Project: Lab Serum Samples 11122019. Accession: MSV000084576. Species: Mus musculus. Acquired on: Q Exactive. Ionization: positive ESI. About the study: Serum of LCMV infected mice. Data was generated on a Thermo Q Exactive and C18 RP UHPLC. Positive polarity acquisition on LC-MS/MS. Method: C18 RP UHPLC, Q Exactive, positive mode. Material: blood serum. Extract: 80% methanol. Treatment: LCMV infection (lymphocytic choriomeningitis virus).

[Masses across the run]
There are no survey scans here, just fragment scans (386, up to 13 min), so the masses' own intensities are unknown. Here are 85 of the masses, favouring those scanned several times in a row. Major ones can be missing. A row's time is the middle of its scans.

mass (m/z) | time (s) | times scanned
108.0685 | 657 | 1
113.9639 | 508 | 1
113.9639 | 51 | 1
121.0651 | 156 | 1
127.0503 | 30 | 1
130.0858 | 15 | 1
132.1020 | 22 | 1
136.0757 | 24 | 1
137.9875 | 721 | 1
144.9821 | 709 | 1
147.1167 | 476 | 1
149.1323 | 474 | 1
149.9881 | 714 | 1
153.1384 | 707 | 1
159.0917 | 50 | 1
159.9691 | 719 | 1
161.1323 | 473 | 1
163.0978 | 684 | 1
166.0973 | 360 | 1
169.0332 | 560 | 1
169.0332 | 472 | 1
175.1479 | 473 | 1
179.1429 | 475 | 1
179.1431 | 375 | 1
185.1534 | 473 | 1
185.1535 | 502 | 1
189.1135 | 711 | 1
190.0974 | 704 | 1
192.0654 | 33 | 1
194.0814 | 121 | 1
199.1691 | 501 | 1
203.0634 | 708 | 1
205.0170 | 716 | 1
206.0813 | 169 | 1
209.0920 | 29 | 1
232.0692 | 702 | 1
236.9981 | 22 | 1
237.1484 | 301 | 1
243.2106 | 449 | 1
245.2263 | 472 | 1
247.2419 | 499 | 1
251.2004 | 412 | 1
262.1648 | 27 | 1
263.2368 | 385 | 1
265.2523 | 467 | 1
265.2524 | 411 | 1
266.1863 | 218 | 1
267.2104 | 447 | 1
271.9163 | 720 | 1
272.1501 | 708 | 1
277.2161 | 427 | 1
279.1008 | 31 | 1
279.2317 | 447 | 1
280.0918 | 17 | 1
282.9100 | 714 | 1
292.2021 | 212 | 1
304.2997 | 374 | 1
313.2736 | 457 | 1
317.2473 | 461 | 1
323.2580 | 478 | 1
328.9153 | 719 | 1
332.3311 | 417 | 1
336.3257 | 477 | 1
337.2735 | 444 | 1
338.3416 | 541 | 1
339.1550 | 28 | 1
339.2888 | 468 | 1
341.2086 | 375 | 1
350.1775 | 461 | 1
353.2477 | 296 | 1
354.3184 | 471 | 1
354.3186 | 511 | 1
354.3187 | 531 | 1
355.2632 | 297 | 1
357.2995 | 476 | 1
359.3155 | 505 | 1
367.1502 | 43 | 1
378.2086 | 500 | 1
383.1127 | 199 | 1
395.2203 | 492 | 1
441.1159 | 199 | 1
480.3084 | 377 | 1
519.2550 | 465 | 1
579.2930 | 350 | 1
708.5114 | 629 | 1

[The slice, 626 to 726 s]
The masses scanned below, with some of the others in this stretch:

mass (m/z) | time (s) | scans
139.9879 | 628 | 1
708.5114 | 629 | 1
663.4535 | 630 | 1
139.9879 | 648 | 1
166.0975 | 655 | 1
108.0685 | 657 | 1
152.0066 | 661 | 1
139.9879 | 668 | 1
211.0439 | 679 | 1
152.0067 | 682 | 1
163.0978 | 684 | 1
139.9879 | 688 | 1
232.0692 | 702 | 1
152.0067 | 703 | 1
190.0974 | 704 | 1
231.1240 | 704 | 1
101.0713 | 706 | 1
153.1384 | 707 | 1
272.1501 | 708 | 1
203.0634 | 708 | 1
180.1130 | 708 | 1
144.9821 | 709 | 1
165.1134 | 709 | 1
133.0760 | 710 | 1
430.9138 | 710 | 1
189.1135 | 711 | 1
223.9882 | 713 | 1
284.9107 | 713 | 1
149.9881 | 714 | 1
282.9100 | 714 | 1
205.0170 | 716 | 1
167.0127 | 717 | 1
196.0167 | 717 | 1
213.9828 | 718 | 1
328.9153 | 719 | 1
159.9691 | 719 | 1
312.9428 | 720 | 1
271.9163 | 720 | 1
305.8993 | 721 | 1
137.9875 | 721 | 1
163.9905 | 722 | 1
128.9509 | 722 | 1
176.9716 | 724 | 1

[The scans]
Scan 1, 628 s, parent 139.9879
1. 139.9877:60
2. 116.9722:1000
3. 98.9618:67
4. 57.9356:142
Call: Probably not a sample metabolite as such: nickel adduct ion, NiC4H6N2+. (p = 0.60)

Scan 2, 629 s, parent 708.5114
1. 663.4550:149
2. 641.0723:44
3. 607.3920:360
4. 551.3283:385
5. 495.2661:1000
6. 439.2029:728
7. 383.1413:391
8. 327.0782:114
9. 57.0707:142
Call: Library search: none. Formula candidates: C44H71NO4P+, score 0.29. Mass differences fit C2H7N to 663.4550.

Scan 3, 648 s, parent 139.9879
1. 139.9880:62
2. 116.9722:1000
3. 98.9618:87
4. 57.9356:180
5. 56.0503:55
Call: Probably not a sample metabolite as such: nickel adduct ion, NiC4H6N2+. (p = 0.60)

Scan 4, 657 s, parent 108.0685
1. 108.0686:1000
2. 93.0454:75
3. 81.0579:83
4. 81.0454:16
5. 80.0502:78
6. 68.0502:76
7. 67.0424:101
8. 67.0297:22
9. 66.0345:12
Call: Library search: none. No formula scored well. Mass differences fit HCN to 81.0579. Fragments with one fitting formula: 81.0454 C4H5N2+.

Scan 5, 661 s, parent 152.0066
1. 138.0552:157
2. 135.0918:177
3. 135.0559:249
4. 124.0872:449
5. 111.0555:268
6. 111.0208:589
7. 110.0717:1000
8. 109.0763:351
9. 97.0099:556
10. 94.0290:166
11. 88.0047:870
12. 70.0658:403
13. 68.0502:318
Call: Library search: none. No formula scored well.

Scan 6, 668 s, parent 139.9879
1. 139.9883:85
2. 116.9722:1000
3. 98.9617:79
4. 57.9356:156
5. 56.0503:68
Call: Probably not a sample metabolite as such: nickel adduct ion, NiC4H6N2+. (p = 0.60)

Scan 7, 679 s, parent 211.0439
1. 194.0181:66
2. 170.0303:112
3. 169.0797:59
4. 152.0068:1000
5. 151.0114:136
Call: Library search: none. Formula candidates: C5H8N4NaO4+, score 0.16.

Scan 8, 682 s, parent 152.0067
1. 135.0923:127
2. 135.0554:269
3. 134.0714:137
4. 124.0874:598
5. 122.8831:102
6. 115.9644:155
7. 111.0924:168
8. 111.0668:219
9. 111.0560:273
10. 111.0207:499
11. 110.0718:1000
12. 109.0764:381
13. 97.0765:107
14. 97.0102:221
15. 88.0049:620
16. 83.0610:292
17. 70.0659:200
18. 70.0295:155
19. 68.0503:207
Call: Best ion formula, uncertain: C3H3N3NaO3+. This ion alone may not settle the call. Much of the strong signal is not assigned to this ion.

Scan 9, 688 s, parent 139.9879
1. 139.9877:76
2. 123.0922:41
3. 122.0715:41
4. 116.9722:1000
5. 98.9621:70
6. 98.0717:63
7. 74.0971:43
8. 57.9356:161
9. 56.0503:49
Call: Probably not a sample metabolite as such: nickel adduct ion, NiC4H6N2+. (p = 0.60)

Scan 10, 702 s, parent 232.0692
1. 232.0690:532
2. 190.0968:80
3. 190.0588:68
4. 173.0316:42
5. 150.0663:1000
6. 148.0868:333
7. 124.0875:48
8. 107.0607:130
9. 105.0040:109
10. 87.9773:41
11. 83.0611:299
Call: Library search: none. Formula candidates: C9H11N3NaO3+, score 0.08. Fragments with one fitting formula: 148.0868 C8H10N3+, 107.0607 C6H7N2+.

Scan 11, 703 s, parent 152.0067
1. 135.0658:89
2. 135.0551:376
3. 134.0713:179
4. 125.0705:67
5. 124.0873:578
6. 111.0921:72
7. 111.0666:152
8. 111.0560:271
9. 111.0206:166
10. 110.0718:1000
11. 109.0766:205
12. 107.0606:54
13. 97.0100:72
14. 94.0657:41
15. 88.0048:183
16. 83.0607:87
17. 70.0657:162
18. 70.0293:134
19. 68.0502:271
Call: Best ion formula, uncertain: C3H3N3NaO3+. Possibly formed in the source.

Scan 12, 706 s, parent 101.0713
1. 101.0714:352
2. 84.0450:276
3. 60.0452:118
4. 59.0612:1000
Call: Best ion formula, uncertain: C4H9N2O+. (p = 0.89).
Peak formulas, by exact mass:
- 59.0612 C2H7N2+ loss of C2H2O
- 60.0452 C2H6NO+ loss of C2H3N
- 84.0450 C4H6NO+ loss of NH3
- 101.0714 C4H9N2O+ (precursor)

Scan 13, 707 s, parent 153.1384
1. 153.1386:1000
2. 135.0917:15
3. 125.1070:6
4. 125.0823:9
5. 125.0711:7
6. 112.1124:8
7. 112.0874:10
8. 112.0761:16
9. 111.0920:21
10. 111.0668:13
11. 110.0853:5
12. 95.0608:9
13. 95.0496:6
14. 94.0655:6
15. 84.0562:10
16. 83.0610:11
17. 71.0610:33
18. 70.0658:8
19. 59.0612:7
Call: Best ion formula, uncertain: C9H17N2+. (p = 0.90).
Peak formulas, by exact mass:
- 59.0612 C2H7N2+ loss of C7H10
- 70.0658 C4H8N+ loss of C5H9N
- 71.0610 C3H7N2+ loss of C6H10
- 83.0610 C4H7N2+ loss of C5H10
- 94.0655 C6H8N+ loss of C3H9N
- 95.0608 C5H7N2+ loss of C4H10
- 111.0920 C6H11N2+ loss of C3H6
- 112.1124 C7H14N+ loss of C2H3N
- 125.1070 C7H13N2+ loss of C2H4
- 153.1386 C9H17N2+ (precursor)

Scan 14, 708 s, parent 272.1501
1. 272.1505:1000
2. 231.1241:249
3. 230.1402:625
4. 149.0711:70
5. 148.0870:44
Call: Best ion formula, uncertain: C14H18N5O+. This ion alone may not settle the call. (p = 0.88).
Peak formulas, by exact mass:
- 148.0870 C8H10N3+ loss of C6H8N2O
- 149.0711 C8H9N2O+ loss of C6H9N3
- 230.1402 C12H16N5+ loss of C2H2O
- 231.1241 C12H15N4O+ loss of C2H3N
- 272.1505 C14H18N5O+ (precursor)

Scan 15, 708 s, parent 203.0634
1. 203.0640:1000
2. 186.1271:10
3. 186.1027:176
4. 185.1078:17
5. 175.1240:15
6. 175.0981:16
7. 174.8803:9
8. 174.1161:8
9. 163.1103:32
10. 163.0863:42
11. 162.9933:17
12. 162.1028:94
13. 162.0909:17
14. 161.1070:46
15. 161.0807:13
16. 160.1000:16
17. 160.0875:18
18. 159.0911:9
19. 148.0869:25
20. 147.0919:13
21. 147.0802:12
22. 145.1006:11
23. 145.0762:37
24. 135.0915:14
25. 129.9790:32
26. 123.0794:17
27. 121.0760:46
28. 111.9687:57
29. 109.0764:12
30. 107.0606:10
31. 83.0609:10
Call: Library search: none. No formula scored well. Fragments with one fitting formula: 145.0762 C9H9N2+.

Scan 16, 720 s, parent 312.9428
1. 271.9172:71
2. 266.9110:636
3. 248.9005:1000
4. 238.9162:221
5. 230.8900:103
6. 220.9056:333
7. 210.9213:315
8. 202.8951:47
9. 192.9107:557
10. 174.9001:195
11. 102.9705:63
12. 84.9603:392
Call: Likely inorganic or metal-containing ion. (p = 0.80)

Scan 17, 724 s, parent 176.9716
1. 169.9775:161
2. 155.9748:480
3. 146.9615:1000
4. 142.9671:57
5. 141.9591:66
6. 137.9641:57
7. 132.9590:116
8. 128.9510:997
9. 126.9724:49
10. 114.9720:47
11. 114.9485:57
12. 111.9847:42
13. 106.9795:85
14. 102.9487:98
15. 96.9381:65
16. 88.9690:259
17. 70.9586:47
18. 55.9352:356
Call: Best ion formula, uncertain: C3H7Cl2O4+. (p = 0.66).
Peak formulas, by exact mass:
- 114.9720 C2H5Cl2O+ loss of CH2O3
- 128.9510 C2H3Cl2O2+ loss of CH4O2
- 146.9615 C2H5Cl2O3+ loss of CH2O

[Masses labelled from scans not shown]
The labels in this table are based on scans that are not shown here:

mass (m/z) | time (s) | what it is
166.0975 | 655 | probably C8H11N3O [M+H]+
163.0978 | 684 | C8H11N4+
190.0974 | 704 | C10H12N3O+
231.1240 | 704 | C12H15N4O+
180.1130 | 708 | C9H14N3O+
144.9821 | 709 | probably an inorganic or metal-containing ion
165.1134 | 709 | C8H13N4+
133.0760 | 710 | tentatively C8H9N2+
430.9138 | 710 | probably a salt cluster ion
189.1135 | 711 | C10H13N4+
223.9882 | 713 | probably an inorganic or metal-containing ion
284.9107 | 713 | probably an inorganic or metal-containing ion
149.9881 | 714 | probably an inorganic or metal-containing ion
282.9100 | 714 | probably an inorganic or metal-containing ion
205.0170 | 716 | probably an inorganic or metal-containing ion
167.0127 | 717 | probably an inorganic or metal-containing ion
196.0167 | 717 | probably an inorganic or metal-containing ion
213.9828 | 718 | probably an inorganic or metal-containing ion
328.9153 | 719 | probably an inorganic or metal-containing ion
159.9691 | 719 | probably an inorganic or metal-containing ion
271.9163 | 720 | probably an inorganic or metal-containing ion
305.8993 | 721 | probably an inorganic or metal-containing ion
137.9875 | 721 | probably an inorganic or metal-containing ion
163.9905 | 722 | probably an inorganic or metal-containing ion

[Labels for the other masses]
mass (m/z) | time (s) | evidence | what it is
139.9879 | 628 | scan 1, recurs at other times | probably a nickel adduct ion (perhaps background, or a peak's tail)
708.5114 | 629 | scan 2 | unknown
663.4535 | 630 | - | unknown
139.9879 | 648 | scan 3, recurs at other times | probably a nickel adduct ion (perhaps background, or a peak's tail)
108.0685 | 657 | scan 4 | unknown
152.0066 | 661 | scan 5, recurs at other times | unknown (perhaps background, or a peak's tail)
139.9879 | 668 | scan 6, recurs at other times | probably a nickel adduct ion (perhaps background, or a peak's tail)
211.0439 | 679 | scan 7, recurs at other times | unknown (perhaps background, or a peak's tail)
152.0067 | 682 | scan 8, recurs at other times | tentatively C3H3N3NaO3+ (the spectrum may be mixed) (perhaps background, or a peak's tail)
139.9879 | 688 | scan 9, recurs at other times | probably a nickel adduct ion (perhaps background, or a peak's tail)
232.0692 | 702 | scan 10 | unknown
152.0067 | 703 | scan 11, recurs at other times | tentatively C3H3N3NaO3+ (perhaps background, or a peak's tail)
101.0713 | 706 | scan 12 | tentatively C4H9N2O+
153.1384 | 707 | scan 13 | tentatively C9H17N2+
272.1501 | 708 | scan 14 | tentatively C14H18N5O+
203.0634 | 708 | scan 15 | unknown
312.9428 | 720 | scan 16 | probably an inorganic or metal-containing ion
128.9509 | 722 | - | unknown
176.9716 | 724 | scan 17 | tentatively C3H7Cl2O4+